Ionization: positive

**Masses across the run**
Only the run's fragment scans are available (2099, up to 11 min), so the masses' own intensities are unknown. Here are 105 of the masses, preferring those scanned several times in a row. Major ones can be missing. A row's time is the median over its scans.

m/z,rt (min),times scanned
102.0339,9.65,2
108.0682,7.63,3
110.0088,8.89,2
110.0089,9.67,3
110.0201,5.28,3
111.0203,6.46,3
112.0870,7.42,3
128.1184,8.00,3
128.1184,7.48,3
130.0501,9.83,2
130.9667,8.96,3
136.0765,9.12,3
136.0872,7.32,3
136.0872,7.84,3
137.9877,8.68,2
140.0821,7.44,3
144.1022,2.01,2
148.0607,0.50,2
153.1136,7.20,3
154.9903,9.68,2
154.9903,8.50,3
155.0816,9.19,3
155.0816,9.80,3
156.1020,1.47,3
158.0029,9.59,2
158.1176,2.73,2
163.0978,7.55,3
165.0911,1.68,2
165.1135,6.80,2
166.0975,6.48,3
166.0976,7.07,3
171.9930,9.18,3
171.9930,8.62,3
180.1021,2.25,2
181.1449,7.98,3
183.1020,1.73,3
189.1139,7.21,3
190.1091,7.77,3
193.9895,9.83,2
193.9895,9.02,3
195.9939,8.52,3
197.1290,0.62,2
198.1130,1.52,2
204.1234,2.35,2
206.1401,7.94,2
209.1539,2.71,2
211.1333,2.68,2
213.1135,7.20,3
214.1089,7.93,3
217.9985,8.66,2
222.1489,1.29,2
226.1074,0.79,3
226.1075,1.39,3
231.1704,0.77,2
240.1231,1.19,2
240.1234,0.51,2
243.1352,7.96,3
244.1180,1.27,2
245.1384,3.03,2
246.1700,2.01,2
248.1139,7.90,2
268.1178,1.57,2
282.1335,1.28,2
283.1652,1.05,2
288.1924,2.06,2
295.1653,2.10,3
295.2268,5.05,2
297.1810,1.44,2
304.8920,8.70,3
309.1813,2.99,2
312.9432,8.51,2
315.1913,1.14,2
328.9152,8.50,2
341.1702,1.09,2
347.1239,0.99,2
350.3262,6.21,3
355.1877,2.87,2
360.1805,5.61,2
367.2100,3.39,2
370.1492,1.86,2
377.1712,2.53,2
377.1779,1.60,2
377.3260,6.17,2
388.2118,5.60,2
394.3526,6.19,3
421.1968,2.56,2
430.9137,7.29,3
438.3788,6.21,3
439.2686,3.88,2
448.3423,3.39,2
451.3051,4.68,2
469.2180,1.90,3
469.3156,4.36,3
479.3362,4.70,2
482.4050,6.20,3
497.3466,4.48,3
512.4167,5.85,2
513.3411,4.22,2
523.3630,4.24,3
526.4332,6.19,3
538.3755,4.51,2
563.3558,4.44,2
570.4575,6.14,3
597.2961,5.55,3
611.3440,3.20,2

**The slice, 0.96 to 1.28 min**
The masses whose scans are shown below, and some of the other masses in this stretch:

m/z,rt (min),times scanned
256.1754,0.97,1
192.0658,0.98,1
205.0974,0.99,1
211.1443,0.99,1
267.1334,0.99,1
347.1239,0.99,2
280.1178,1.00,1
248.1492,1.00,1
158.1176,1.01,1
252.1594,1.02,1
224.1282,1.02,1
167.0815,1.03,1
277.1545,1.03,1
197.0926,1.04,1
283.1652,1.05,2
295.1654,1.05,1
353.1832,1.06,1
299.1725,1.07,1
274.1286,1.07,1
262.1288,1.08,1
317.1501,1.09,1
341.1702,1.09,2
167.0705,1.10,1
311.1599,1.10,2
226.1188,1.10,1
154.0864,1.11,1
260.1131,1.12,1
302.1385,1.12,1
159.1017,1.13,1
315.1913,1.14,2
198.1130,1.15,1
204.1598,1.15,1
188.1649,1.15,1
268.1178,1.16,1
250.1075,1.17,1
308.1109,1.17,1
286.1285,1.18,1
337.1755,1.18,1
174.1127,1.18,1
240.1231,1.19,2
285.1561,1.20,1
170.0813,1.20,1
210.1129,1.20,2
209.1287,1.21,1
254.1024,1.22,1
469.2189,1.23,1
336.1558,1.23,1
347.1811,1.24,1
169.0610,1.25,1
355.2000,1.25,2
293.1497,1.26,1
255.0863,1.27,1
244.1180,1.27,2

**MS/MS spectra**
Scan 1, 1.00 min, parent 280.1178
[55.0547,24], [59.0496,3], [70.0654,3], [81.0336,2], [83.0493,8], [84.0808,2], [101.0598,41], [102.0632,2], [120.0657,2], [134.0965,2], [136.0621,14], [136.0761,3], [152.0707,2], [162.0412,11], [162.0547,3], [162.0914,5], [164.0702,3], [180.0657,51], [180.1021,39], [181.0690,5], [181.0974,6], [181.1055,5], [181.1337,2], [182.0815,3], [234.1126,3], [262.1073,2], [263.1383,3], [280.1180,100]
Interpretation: Level 4: C14H17NO5 | [M+H]+.
Fragment ions:
280.1180 precursor
262.1073 C14H16NO4+ (H2O lost)
234.1126 C13H16NO3+ (CH2O2 lost)
182.0815 C9H12NO3+ (C5H6O2 lost)
180.1021 C10H14NO2+ (C4H4O3 lost)
180.0657 C9H10NO3+ (C5H8O2 lost)
164.0702 C9H10NO2+ (C5H8O3 lost)
162.0914 C10H12NO+ (C4H6O4 lost)
162.0547 C9H8NO2+ (C5H10O3 lost)
152.0707 C8H10NO2+ (C6H8O3 lost)
136.0761 C8H10NO+ (C6H8O4 lost)
134.0965 C9H12N+ (C5H6O5 lost)
120.0657 C4H10NO3+ (C10H8O2 lost)
101.0598 C5H9O2+ (C9H9NO3 lost)
83.0493 C5H7O+ (C9H11NO4 lost)
81.0336 C5H5O+ (C9H13NO4 lost)
70.0654 C4H8N+
59.0496 C3H7O+
55.0547 C4H7+

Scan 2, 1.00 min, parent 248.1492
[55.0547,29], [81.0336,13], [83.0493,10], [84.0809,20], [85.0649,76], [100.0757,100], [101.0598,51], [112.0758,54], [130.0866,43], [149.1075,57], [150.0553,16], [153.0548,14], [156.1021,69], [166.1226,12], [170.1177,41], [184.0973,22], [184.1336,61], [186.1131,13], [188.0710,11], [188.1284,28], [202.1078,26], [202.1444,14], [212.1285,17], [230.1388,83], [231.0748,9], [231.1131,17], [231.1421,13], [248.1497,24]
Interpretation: C11H22NO5+; most likely C11H21NO5 as [M+H]+. No structure assigned. Estimated probability 0.92.
Fragment ions:
248.1497 precursor
230.1388 C11H20NO4+ (H2O lost)
212.1285 C11H18NO3+ (2 H2O lost)
202.1444 C10H20NO3+ (CH2O2 lost)
202.1078 C9H16NO4+ (C2H6O lost)
188.1284 C9H18NO3+ (C2H4O2 lost)
186.1131 C9H16NO3+ (C2H6O2 lost)
184.1336 C10H18NO2+ (CH2O2 + H2O lost)
184.0973 C9H14NO3+
170.1177 C9H16NO2+ (C2H6O3 lost)
166.1226 C10H16NO+
156.1021 C8H14NO2+ (C3H8O3 lost)
153.0548 C8H9O3+
150.0553 C8H8NO2+
130.0866 C6H12NO2+ (C5H10O3 lost)
112.0758 C6H10NO+ (C5H12O4 lost)
101.0598 C5H9O2+ (C6H13NO3 lost)
100.0757 C5H10NO+ (C6H12O4 lost)
85.0649 C5H9O+ (C6H13NO4 lost)
84.0809 C5H10N+ (C6H12O5 lost)
83.0493 C5H7O+ (C6H15NO4 lost)
81.0336 C5H5O+
55.0547 C4H7+ (C7H15NO5 lost)

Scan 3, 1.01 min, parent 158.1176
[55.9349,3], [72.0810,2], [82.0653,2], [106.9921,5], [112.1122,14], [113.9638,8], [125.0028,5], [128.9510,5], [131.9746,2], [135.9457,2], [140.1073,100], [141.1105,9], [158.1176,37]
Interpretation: The ion is C8H16NO2+. Estimated probability 1.00.
Fragment ions:
158.1176 precursor
140.1073 C8H14NO+ (H2O lost)
112.1122 C7H14N+ (CH2O2 lost)

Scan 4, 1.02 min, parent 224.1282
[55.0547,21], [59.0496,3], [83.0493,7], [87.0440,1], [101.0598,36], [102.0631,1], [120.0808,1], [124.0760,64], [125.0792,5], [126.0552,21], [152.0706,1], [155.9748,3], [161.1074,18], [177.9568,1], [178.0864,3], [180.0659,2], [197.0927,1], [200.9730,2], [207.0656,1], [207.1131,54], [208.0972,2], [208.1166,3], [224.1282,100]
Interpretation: The ion is C12H18NO3+. Estimated probability 0.99.
Fragment ions:
224.1282 precursor
178.0864 C10H12NO2+ (C2H6O lost)
126.0552 C6H8NO2+ (C6H10O lost)
124.0760 C7H10NO+ (C5H8O2 lost)
101.0598 C5H9O2+ (C7H9NO lost)
83.0493 C5H7O+ (C7H11NO2 lost)
59.0496 C3H7O+ (C9H11NO2 lost)
55.0547 C4H7+ (C8H11NO3 lost)

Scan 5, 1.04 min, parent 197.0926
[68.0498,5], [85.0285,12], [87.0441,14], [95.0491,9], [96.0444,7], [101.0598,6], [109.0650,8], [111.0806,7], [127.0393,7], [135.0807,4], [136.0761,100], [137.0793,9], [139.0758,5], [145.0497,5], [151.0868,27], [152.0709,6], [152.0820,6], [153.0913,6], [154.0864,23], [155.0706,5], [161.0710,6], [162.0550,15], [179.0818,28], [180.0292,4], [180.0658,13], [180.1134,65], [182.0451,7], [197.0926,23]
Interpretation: The ion is C9H13N2O3+. Estimated probability 0.99.
Fragment ions:
197.0926 precursor
180.0658 C9H10NO3+ (NH3 lost)
179.0818 C9H11N2O2+ (H2O lost)
162.0550 C9H8NO2+ (H2O + NH3 lost)
161.0710 C9H9N2O+ (2 H2O lost)
155.0706 C8H11O3+ (CH2N2 lost)
154.0864 C8H12NO2+ (HNCO lost)
152.0709 C8H10NO2+ (CH3NO lost)
151.0868 C8H11N2O+ (CH2O2 lost)
139.0758 C8H11O2+ (CH2N2O lost)
136.0761 C8H10NO+ (CH3NO2 lost)
127.0393 C6H7O3+ (C3H6N2 lost)
111.0806 C7H11O+ (C2H2N2O2 lost)
109.0650 C7H9O+ (C2H4N2O2 lost)
101.0598 C5H9O2+ (C4H4N2O lost)
96.0444 C5H6NO+ (C4H7NO2 lost)
95.0491 C6H7O+ (C3H6N2O2 lost)
87.0441 C4H7O2+ (C5H6N2O lost)
85.0285 C4H5O2+ (C5H8N2O lost)
68.0498 C4H6N+ (C5H7NO3 lost)

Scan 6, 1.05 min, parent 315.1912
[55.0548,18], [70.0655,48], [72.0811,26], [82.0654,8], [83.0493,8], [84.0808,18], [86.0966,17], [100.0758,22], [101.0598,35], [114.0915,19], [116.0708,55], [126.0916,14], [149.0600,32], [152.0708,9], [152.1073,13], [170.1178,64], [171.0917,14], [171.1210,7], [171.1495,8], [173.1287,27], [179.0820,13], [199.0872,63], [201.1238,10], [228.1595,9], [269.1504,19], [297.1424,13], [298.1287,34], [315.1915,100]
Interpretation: C15H27N2O5+; most likely C15H26N2O5 as [M+H]+. No structure assigned. Estimated probability 0.81.
Structure candidates for C15H26N2O5 [M+H]+, most likely first:
CC(C)C(NC(=O)OC(C)(C)C)C(=O)N1CCCC1C(=O)O, p=0.38
CC(C)CC1OC(=O)C(C)OC(=O)C(CCCN)N(C)C1=O (in silico), p=0.03
other, p=0.59
Fragment ions:
315.1915 precursor
269.1504 C13H21N2O4+ (C2H6O lost)
228.1595 C12H22NO3+ (C3H5NO2 lost)
201.1238 C9H17N2O3+ (C6H10O2 lost)
199.0872 C12H11N2O+
173.1287 C8H17N2O2+ (C7H10O3 lost)
171.1495 C9H19N2O+ (C6H8O4 lost)
171.0917 C11H11N2+
170.1178 C9H16NO2+ (C6H11NO3 lost)
152.1073 C9H14NO+ (C6H13NO4 lost)
152.0708 C8H10NO2+ (C7H17NO3 lost)
149.0600 C9H9O2+
126.0916 C7H12NO+ (C8H15NO4 lost)
116.0708 C5H10NO2+ (C10H17NO3 lost)
114.0915 C6H12NO+
101.0598 C5H9O2+
100.0758 C5H10NO+
86.0966 C5H12N+
84.0808 C5H10N+
83.0493 C5H7O+
82.0654 C5H8N+
72.0811 C4H10N+
70.0655 C4H8N+
55.0548 C4H7+

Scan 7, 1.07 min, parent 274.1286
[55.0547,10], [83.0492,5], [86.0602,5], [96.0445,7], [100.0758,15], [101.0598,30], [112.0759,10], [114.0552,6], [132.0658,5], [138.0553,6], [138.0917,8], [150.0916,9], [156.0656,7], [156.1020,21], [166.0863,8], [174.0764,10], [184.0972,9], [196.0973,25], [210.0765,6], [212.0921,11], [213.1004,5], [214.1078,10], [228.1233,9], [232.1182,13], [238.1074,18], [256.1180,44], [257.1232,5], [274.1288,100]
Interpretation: The ion is C12H20NO6+. Estimated probability 0.99.
Fragment ions:
274.1288 precursor
256.1180 C12H18NO5+ (H2O lost)
238.1074 C12H16NO4+ (2 H2O lost)
232.1182 C10H18NO5+ (C2H2O lost)
228.1233 C11H18NO4+ (CH2O2 lost)
214.1078 C10H16NO4+ (C2H4O2 lost)
213.1004 C10H15NO4+•
212.0921 C10H14NO4+ (C2H6O2 lost)
210.0765 C10H12NO4+
196.0973 C10H14NO3+ (C2H6O3 lost)
184.0972 C9H14NO3+ (C3H6O3 lost)
174.0764 C7H12NO4+ (C5H8O2 lost)
166.0863 C9H12NO2+ (C3H8O4 lost)
156.1020 C8H14NO2+ (C4H6O4 lost)
156.0656 C7H10NO3+ (C5H10O3 lost)
150.0916 C9H12NO+ (C3H8O5 lost)
138.0917 C8H12NO+ (C4H8O5 lost)
138.0553 C7H8NO2+ (C5H12O4 lost)
132.0658 C5H10NO3+ (C7H10O3 lost)
114.0552 C5H8NO2+ (C7H12O4 lost)
112.0759 C6H10NO+ (C6H10O5 lost)
101.0598 C5H9O2+ (C7H11NO4 lost)
100.0758 C5H10NO+ (C7H10O5 lost)
96.0445 C5H6NO+ (C7H14O5 lost)
86.0602 C4H8NO+ (C8H12O5 lost)
83.0492 C5H7O+ (C7H13NO5 lost)
55.0547 C4H7+

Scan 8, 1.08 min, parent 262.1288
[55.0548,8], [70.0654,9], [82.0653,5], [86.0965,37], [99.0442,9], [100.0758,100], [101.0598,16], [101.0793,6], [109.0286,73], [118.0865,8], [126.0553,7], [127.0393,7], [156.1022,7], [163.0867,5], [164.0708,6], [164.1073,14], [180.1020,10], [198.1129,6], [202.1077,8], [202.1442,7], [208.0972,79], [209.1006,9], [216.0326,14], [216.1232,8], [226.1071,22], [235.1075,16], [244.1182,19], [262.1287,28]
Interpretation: C11H20NO6+; most likely C11H19NO6 as [M+H]+. No structure assigned. Estimated probability 0.94.
Structure candidates for C11H19NO6 [M+H]+, most likely first:
CC(O)(CC(=O)O)CC(=O)NCCCCC(=O)O (in silico), p=0.14
other, p=0.86
Fragment ions:
262.1287 precursor
244.1182 C11H18NO5+ (H2O lost)
226.1071 C11H16NO4+ (2 H2O lost)
216.1232 C10H18NO4+ (CH2O2 lost)
208.0972 C11H14NO3+ (3 H2O lost)
202.1077 C9H16NO4+ (C2H4O2 lost)
198.1129 C10H16NO3+ (CH2O2 + H2O lost)
180.1020 C10H14NO2+
164.1073 C10H14NO+
164.0708 C9H10NO2+
156.1022 C8H14NO2+ (C3H6O4 lost)
127.0393 C6H7O3+ (C5H13NO3 lost)
126.0553 C6H8NO2+ (C5H12O4 lost)
118.0865 C5H12NO2+ (C6H8O4 lost)
109.0286 C6H5O2+
101.0598 C5H9O2+ (C6H11NO4 lost)
100.0758 C5H10NO+ (C6H10O5 lost)
99.0442 C5H7O2+ (C6H13NO4 lost)
86.0965 C5H12N+ (C6H8O6 lost)
82.0653 C5H8N+ (C6H12O6 lost)
70.0654 C4H8N+ (C7H12O6 lost)
55.0548 C4H7+

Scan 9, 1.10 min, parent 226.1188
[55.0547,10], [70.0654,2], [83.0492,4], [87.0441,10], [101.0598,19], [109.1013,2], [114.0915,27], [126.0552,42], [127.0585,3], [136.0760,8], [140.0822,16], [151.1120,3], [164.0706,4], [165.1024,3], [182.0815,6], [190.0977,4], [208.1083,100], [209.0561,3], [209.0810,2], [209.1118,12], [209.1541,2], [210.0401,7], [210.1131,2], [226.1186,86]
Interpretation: C10H16N3O3+; most likely C10H15N3O3 as [M+H]+. No structure assigned. Estimated probability 0.91.
Fragment ions:
226.1186 precursor
208.1083 C10H14N3O2+ (H2O lost)
190.0977 C10H12N3O+ (2 H2O lost)
182.0815 C9H12NO3+ (CH4N2 lost)
164.0706 C9H10NO2+ (CH6N2O lost)
140.0822 C6H10N3O+ (C4H6O2 lost)
136.0760 C8H10NO+ (C2H6N2O2 lost)
126.0552 C6H8NO2+ (C4H8N2O lost)
114.0915 C6H12NO+ (C4H4N2O2 lost)
101.0598 C5H9O2+ (C5H7N3O lost)
87.0441 C4H7O2+ (C6H9N3O lost)
55.0547 C4H7+ (C6H9N3O3 lost)

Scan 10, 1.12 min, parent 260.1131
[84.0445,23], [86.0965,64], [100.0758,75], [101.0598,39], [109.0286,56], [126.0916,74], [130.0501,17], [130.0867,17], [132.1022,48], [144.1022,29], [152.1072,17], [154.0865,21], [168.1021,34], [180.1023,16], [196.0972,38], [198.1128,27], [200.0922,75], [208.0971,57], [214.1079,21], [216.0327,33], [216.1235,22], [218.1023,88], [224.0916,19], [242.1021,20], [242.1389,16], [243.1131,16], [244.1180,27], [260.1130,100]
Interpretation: C11H18NO6+; most likely C11H17NO6 as [M+H]+. No structure assigned. Estimated probability 0.84.
Fragment ions:
260.1130 precursor
242.1021 C11H16NO5+ (H2O lost)
224.0916 C11H14NO4+ (2 H2O lost)
218.1023 C9H16NO5+ (C2H2O lost)
216.1235 C10H18NO4+ (CO2 lost)
214.1079 C10H16NO4+ (CH2O2 lost)
200.0922 C9H14NO4+ (C2H4O2 lost)
198.1128 C10H16NO3+ (CH2O3 lost)
196.0972 C10H14NO3+ (CH2O2 + H2O lost)
180.1023 C10H14NO2+ (CH4O4 lost)
168.1021 C9H14NO2+ (C2H4O4 lost)
154.0865 C8H12NO2+ (C3H6O4 lost)
152.1072 C9H14NO+ (C2H4O5 lost)
144.1022 C7H14NO2+ (C4H4O4 lost)
132.1022 C6H14NO2+ (C5H4O4 lost)
130.0867 C6H12NO2+ (C5H6O4 lost)
130.0501 C5H8NO3+ (C6H10O3 lost)
126.0916 C7H12NO+ (C4H6O5 lost)
109.0286 C6H5O2+ (C5H13NO4 lost)
101.0598 C5H9O2+ (C6H9NO4 lost)
100.0758 C5H10NO+ (C6H8O5 lost)
86.0965 C5H12N+ (C6H6O6 lost)
84.0445 C4H6NO+ (C7H12O5 lost)

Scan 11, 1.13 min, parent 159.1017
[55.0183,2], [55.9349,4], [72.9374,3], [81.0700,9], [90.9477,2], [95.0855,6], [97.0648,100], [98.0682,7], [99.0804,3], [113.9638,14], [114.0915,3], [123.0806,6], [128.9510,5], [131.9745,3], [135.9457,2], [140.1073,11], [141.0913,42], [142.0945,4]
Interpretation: C8H15O3+; most likely C8H14O3 as [M+H]+. No structure assigned. Estimated probability 0.95.
Fragment ions:
141.0913 C8H13O2+ (H2O lost)
123.0806 C8H11O+ (2 H2O lost)
97.0648 C6H9O+ (C2H6O2 lost)
95.0855 C7H11+ (CH2O2 + H2O lost)
81.0700 C6H9+ (C2H6O3 lost)

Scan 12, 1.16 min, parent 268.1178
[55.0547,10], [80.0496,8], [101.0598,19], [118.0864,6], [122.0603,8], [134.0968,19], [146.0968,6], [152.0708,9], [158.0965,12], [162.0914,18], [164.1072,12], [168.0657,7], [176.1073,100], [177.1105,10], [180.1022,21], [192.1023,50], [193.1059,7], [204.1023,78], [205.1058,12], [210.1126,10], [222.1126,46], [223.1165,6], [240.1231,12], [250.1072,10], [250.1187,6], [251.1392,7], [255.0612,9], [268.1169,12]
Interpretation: The ion is C13H18NO5+. Estimated probability 0.99.
Fragment ions:
268.1169 precursor
250.1072 C13H16NO4+ (H2O lost)
240.1231 C12H18NO4+ (CO lost)
222.1126 C12H16NO3+ (CH2O2 lost)
210.1126 C11H16NO3+ (C2H2O2 lost)
204.1023 C12H14NO2+ (CH2O2 + H2O lost)
192.1023 C11H14NO2+ (C2H4O3 lost)
180.1022 C10H14NO2+ (C3H4O3 lost)
176.1073 C11H14NO+ (C2H4O4 lost)
168.0657 C8H10NO3+ (C5H8O2 lost)
164.1072 C10H14NO+ (C3H4O4 lost)
162.0914 C10H12NO+ (C3H6O4 lost)
158.0965 C11H12N+ (C2H6O5 lost)
152.0708 C8H10NO2+ (C5H8O3 lost)
146.0968 C10H12N+ (C3H6O5 lost)
134.0968 C9H12N+ (C4H6O5 lost)
122.0603 C7H8NO+ (C6H10O4 lost)
118.0864 C5H12NO2+ (C8H6O3 lost)
101.0598 C5H9O2+ (C8H9NO3 lost)
80.0496 C5H6N+ (C8H12O5 lost)
55.0547 C4H7+

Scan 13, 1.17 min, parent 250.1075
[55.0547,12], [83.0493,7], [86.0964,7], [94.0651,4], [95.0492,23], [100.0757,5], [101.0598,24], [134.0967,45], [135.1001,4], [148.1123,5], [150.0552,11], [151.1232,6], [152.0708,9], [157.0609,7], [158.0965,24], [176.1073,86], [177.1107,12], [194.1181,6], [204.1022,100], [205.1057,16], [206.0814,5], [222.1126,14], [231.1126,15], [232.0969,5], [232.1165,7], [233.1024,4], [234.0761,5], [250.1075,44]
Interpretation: The ion is C13H16NO4+. Estimated probability 1.00.
Fragment ions:
250.1075 precursor
234.0761 C12H12NO4+ (CH4 lost)
232.0969 C13H14NO3+ (H2O lost)
222.1126 C12H16NO3+ (CO lost)
206.0814 C11H12NO3+ (C2H4O lost)
204.1022 C12H14NO2+ (CH2O2 lost)
194.1181 C11H16NO2+ (C2O2 lost)
176.1073 C11H14NO+ (C2H2O3 lost)
158.0965 C11H12N+ (C2H4O4 lost)
152.0708 C8H10NO2+ (C5H6O2 lost)
150.0552 C8H8NO2+ (C5H8O2 lost)
148.1123 C10H14N+ (C3H2O4 lost)
134.0967 C9H12N+ (C4H4O4 lost)
101.0598 C5H9O2+ (C8H7NO2 lost)
100.0757 C5H10NO+ (C8H6O3 lost)
95.0492 C6H7O+ (C7H9NO3 lost)
94.0651 C6H8N+ (C7H8O4 lost)
86.0964 C5H12N+ (C8H4O4 lost)
83.0493 C5H7O+ (C8H9NO3 lost)
55.0547 C4H7+ (C9H9NO4 lost)

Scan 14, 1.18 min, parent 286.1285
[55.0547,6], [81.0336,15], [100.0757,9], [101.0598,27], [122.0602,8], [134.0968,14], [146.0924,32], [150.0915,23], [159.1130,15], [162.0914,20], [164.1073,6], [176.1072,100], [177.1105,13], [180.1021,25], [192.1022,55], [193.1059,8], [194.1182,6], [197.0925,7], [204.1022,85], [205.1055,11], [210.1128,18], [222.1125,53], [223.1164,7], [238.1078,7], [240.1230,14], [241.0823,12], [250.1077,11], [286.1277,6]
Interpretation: C13H20NO6+; most likely C13H19NO6 as [M+H]+. No structure assigned. Estimated probability 0.95.
Fragment ions:
286.1277 precursor
250.1077 C13H16NO4+ (2 H2O lost)
240.1230 C12H18NO4+ (CH2O2 lost)
238.1078 C12H16NO4+ (CH4O2 lost)
222.1125 C12H16NO3+ (CH2O2 + H2O lost)
210.1128 C11H16NO3+ (C2H4O3 lost)
204.1022 C12H14NO2+
194.1182 C11H16NO2+ (C2H4O4 lost)
192.1022 C11H14NO2+ (C2H6O4 lost)
180.1021 C10H14NO2+ (C3H6O4 lost)
176.1072 C11H14NO+ (C2H6O5 lost)
164.1073 C10H14NO+ (C3H6O5 lost)
162.0914 C10H12NO+ (C3H8O5 lost)
150.0915 C9H12NO+ (C4H8O5 lost)
134.0968 C9H12N+ (C4H8O6 lost)
122.0602 C7H8NO+ (C6H12O5 lost)
101.0598 C5H9O2+ (C8H11NO4 lost)
100.0757 C5H10NO+ (C8H10O5 lost)
81.0336 C5H5O+
55.0547 C4H7+

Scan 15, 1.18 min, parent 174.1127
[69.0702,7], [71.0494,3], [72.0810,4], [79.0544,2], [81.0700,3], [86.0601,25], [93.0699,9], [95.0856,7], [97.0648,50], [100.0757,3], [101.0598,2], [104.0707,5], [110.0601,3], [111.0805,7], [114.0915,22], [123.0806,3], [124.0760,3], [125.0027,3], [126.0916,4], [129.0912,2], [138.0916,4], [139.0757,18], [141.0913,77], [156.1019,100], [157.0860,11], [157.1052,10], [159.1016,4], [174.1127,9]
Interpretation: The ion is C8H16NO3+. Estimated probability 0.94.
Fragment ions:
174.1127 precursor
157.0860 C8H13O3+ (NH3 lost)
156.1019 C8H14NO2+ (H2O lost)
139.0757 C8H11O2+ (H2O + NH3 lost)
138.0916 C8H12NO+ (2 H2O lost)
114.0915 C6H12NO+ (C2H4O2 lost)
111.0805 C7H11O+ (CH5NO2 lost)
104.0707 C4H10NO2+ (C4H6O lost)
97.0648 C6H9O+ (C2H7NO2 lost)
95.0856 C7H11+ (CH5NO3 lost)
93.0699 C7H9+
86.0601 C4H8NO+ (C4H8O2 lost)
69.0702 C5H9+ (C3H7NO3 lost)

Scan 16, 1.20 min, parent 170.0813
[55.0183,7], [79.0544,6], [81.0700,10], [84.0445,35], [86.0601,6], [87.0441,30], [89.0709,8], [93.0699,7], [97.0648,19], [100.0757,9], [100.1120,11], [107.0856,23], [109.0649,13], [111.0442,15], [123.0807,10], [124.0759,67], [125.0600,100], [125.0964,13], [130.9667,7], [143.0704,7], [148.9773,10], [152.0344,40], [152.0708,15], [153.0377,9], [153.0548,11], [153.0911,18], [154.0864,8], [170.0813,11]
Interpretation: The ion is C8H12NO3+. Estimated probability 1.00.
Fragment ions:
170.0813 precursor
153.0548 C8H9O3+ (NH3 lost)
152.0708 C8H10NO2+ (H2O lost)
143.0704 C7H11O3+ (HCN lost)
125.0600 C7H9O2+ (CH3NO lost)
124.0759 C7H10NO+ (CH2O2 lost)
111.0442 C6H7O2+ (C2H5NO lost)
109.0649 C7H9O+ (CH3NO2 lost)
100.0757 C5H10NO+ (C3H2O2 lost)
97.0648 C6H9O+ (C2H3NO2 lost)
93.0699 C7H9+ (CH3NO3 lost)
87.0441 C4H7O2+ (C4H5NO lost)
86.0601 C4H8NO+ (C4H4O2 lost)
84.0445 C4H6NO+ (C4H6O2 lost)
81.0700 C6H9+ (C2H3NO3 lost)
79.0544 C6H7+ (C2H5NO3 lost)
55.0183 C3H3O+ (C5H9NO2 lost)

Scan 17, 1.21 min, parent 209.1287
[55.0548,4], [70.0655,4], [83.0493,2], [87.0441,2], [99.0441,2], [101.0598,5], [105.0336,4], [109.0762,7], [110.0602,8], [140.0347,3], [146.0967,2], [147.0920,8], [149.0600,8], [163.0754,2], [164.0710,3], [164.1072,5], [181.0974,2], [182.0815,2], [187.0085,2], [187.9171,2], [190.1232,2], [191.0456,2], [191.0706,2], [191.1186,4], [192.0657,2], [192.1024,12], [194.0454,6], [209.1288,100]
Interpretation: The ion is C11H17N2O2+. Estimated probability 0.98.
Fragment ions:
209.1288 precursor
192.1024 C11H14NO2+ (NH3 lost)
191.1186 C11H15N2O+ (H2O lost)
181.0974 C9H13N2O2+ (C2H4 lost)
164.1072 C10H14NO+ (CH3NO lost)
164.0710 C9H10NO2+ (C2H7N lost)
163.0754 C10H11O2+ (CH6N2 lost)
149.0600 C9H9O2+ (C2H8N2 lost)
147.0920 C9H11N2+ (C2H6O2 lost)
146.0967 C10H12N+ (CH5NO2 lost)
110.0602 C6H8NO+ (C5H9NO lost)
109.0762 C6H9N2+ (C5H8O2 lost)
105.0336 C7H5O+ (C4H12N2O lost)
101.0598 C5H9O2+ (C6H8N2 lost)
99.0441 C5H7O2+ (C6H10N2 lost)
87.0441 C4H7O2+ (C7H10N2 lost)
83.0493 C5H7O+ (C6H10N2O lost)
70.0655 C4H8N+ (C7H9NO2 lost)
55.0548 C4H7+ (C7H10N2O2 lost)

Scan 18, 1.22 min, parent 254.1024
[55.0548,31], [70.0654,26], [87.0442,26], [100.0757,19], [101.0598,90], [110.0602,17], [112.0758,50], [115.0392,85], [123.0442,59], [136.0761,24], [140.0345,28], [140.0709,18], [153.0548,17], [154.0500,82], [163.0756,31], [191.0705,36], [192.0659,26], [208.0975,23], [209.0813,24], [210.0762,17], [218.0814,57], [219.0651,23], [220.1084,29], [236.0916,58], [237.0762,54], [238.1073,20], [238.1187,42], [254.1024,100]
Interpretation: The ion is C12H16NO5+. Estimated probability 0.96.
Fragment ions:
254.1024 precursor
237.0762 C12H13O5+ (NH3 lost)
236.0916 C12H14NO4+ (H2O lost)
219.0651 C12H11O4+ (H2O + NH3 lost)
218.0814 C12H12NO3+ (2 H2O lost)
210.0762 C10H12NO4+ (C2H4O lost)
209.0813 C11H13O4+ (CH3NO lost)
208.0975 C11H14NO3+ (CH2O2 lost)
192.0659 C10H10NO3+ (C2H6O2 lost)
191.0705 C11H11O3+ (CH5NO2 lost)
163.0756 C10H11O2+ (C2H5NO3 lost)
154.0500 C7H8NO3+ (C5H8O2 lost)
153.0548 C8H9O3+ (C4H7NO2 lost)
140.0709 C7H10NO2+ (C5H6O3 lost)
140.0345 C6H6NO3+ (C6H10O2 lost)
136.0761 C8H10NO+ (C4H6O4 lost)
123.0442 C7H7O2+ (C5H9NO3 lost)
115.0392 C5H7O3+ (C7H9NO2 lost)
112.0758 C6H10NO+ (C6H6O4 lost)
110.0602 C6H8NO+ (C6H8O4 lost)
101.0598 C5H9O2+ (C7H7NO3 lost)
100.0757 C5H10NO+ (C7H6O4 lost)
87.0442 C4H7O2+ (C8H9NO3 lost)
70.0654 C4H8N+ (C8H8O5 lost)
55.0548 C4H7+ (C8H9NO5 lost)

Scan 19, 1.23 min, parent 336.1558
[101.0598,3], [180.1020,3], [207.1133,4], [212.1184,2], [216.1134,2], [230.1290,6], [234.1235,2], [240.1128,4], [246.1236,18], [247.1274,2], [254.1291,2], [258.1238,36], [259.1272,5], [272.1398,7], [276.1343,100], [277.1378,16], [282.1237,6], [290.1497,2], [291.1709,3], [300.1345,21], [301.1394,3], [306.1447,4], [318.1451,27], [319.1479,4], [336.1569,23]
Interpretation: C16H22N3O5+; most likely C16H21N3O5 as [M+H]+. No structure assigned. Estimated probability 0.95.
Fragment ions:
336.1569 precursor
318.1451 C16H20N3O4+ (H2O lost)
306.1447 C15H20N3O4+ (CH2O lost)
300.1345 C16H18N3O3+ (2 H2O lost)
282.1237 C16H16N3O2+ (3 H2O lost)
276.1343 C14H18N3O3+ (C2H4O2 lost)
272.1398 C15H18N3O2+ (CH2O2 + H2O lost)
258.1238 C14H16N3O2+ (C2H6O3 lost)
246.1236 C13H16N3O2+ (C3H6O3 lost)
240.1128 C14H14N3O+
230.1290 C13H16N3O+ (C3H6O4 lost)

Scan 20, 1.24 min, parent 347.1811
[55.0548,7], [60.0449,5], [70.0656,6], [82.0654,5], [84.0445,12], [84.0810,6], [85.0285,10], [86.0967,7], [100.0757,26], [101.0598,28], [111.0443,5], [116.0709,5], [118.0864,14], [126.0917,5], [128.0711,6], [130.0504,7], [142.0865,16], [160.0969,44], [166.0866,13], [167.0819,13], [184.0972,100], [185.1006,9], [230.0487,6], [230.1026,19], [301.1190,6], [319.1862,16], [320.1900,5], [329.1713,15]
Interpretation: Ion formula probably C15H27N2O7+. Estimated probability 0.62.
Fragment ions:
329.1713 C15H25N2O6+ (H2O lost)
319.1862 C14H27N2O6+ (CO lost)
230.1026 C10H16NO5+ (C5H11NO2 lost)
184.0972 C9H14NO3+ (C6H13NO4 lost)
167.0819 C8H11N2O2+ (C7H16O5 lost)
166.0866 C9H12NO2+ (C6H15NO5 lost)
160.0969 C7H14NO3+ (C8H13NO4 lost)
142.0865 C7H12NO2+
130.0504 C5H8NO3+
128.0711 C6H10NO2+
126.0917 C7H12NO+
118.0864 C5H12NO2+
116.0709 C5H10NO2+
111.0443 C6H7O2+
101.0598 C5H9O2+
100.0757 C5H10NO+
86.0967 C5H12N+
85.0285 C4H5O2+
84.0810 C5H10N+
84.0445 C4H6NO+
82.0654 C5H8N+
70.0656 C4H8N+
60.0449 C2H6NO+
55.0548 C4H7+

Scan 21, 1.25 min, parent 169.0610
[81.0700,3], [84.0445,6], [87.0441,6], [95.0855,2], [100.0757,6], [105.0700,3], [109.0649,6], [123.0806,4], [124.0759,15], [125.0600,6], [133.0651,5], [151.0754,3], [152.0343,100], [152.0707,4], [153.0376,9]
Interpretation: C7H9N2O3+; most likely C7H8N2O3 as [M+H]+. No structure assigned. Estimated probability 0.70.
Fragment ions:
152.0343 C7H6NO3+ (NH3 lost)
87.0441 C4H7O2+ (C3H2N2O lost)
84.0445 C4H6NO+ (C3H3NO2 lost)

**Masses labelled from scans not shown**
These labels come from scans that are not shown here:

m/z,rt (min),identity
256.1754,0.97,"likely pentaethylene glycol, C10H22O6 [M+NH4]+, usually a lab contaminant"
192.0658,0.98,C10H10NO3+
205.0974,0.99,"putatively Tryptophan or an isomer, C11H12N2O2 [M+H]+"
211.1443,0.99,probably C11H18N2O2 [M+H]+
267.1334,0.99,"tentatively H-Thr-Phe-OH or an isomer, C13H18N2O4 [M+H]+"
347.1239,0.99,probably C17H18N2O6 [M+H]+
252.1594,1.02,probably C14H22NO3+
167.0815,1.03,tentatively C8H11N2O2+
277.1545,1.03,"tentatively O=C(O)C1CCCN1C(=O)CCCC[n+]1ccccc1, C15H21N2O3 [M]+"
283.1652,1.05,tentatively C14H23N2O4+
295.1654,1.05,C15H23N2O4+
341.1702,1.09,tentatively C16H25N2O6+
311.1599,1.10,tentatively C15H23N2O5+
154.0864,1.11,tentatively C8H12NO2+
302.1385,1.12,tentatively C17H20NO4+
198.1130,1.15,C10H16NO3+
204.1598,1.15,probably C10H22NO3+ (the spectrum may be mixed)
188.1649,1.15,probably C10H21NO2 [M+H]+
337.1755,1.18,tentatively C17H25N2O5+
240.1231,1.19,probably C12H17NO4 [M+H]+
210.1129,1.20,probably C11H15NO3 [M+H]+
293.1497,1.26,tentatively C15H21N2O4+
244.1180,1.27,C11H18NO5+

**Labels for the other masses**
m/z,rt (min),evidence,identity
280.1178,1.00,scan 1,probably C14H17NO5 [M+H]+
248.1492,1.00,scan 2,probably C11H21NO5 [M+H]+
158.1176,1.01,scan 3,C8H16NO2+
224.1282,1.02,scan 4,C12H18NO3+
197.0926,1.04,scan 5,C9H13N2O3+
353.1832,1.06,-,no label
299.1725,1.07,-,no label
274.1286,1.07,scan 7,C12H20NO6+
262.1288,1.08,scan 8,probably C11H19NO6 [M+H]+
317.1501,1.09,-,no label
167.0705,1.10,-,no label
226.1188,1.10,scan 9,probably C10H15N3O3 [M+H]+
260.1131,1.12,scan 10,probably C11H17NO6 [M+H]+
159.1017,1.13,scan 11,probably C8H14O3 [M+H]+
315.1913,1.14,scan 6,probably C15H26N2O5 [M+H]+
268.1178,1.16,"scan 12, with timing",probably [M+H-H2O]+ of the molecule that gives 286.1285 (C13H19NO6)
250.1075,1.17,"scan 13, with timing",probably [M+H-2H2O]+ of the molecule that gives 286.1285 (C13H19NO6)
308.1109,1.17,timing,probably [M+Na]+ of the molecule that gives 286.1285 (C13H19NO6)
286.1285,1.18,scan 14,probably C13H19NO6 [M+H]+
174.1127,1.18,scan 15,C8H16NO3+
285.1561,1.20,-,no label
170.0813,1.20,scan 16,C8H12NO3+
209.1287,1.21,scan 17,C11H17N2O2+
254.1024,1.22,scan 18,C12H16NO5+
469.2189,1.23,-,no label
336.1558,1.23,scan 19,probably C16H21N3O5 [M+H]+
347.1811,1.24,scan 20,tentatively C15H27N2O7+
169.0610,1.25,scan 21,probably C7H8N2O3 [M+H]+
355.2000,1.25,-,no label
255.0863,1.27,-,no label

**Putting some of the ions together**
- At 1.18 min, 4 masses probably come from one molecule, C13H19NO6: 286.1285 [M+H]+, 308.1109 [M+Na]+, 268.1178 [M+H-H2O]+ and 250.1075 [M+H-2H2O]+.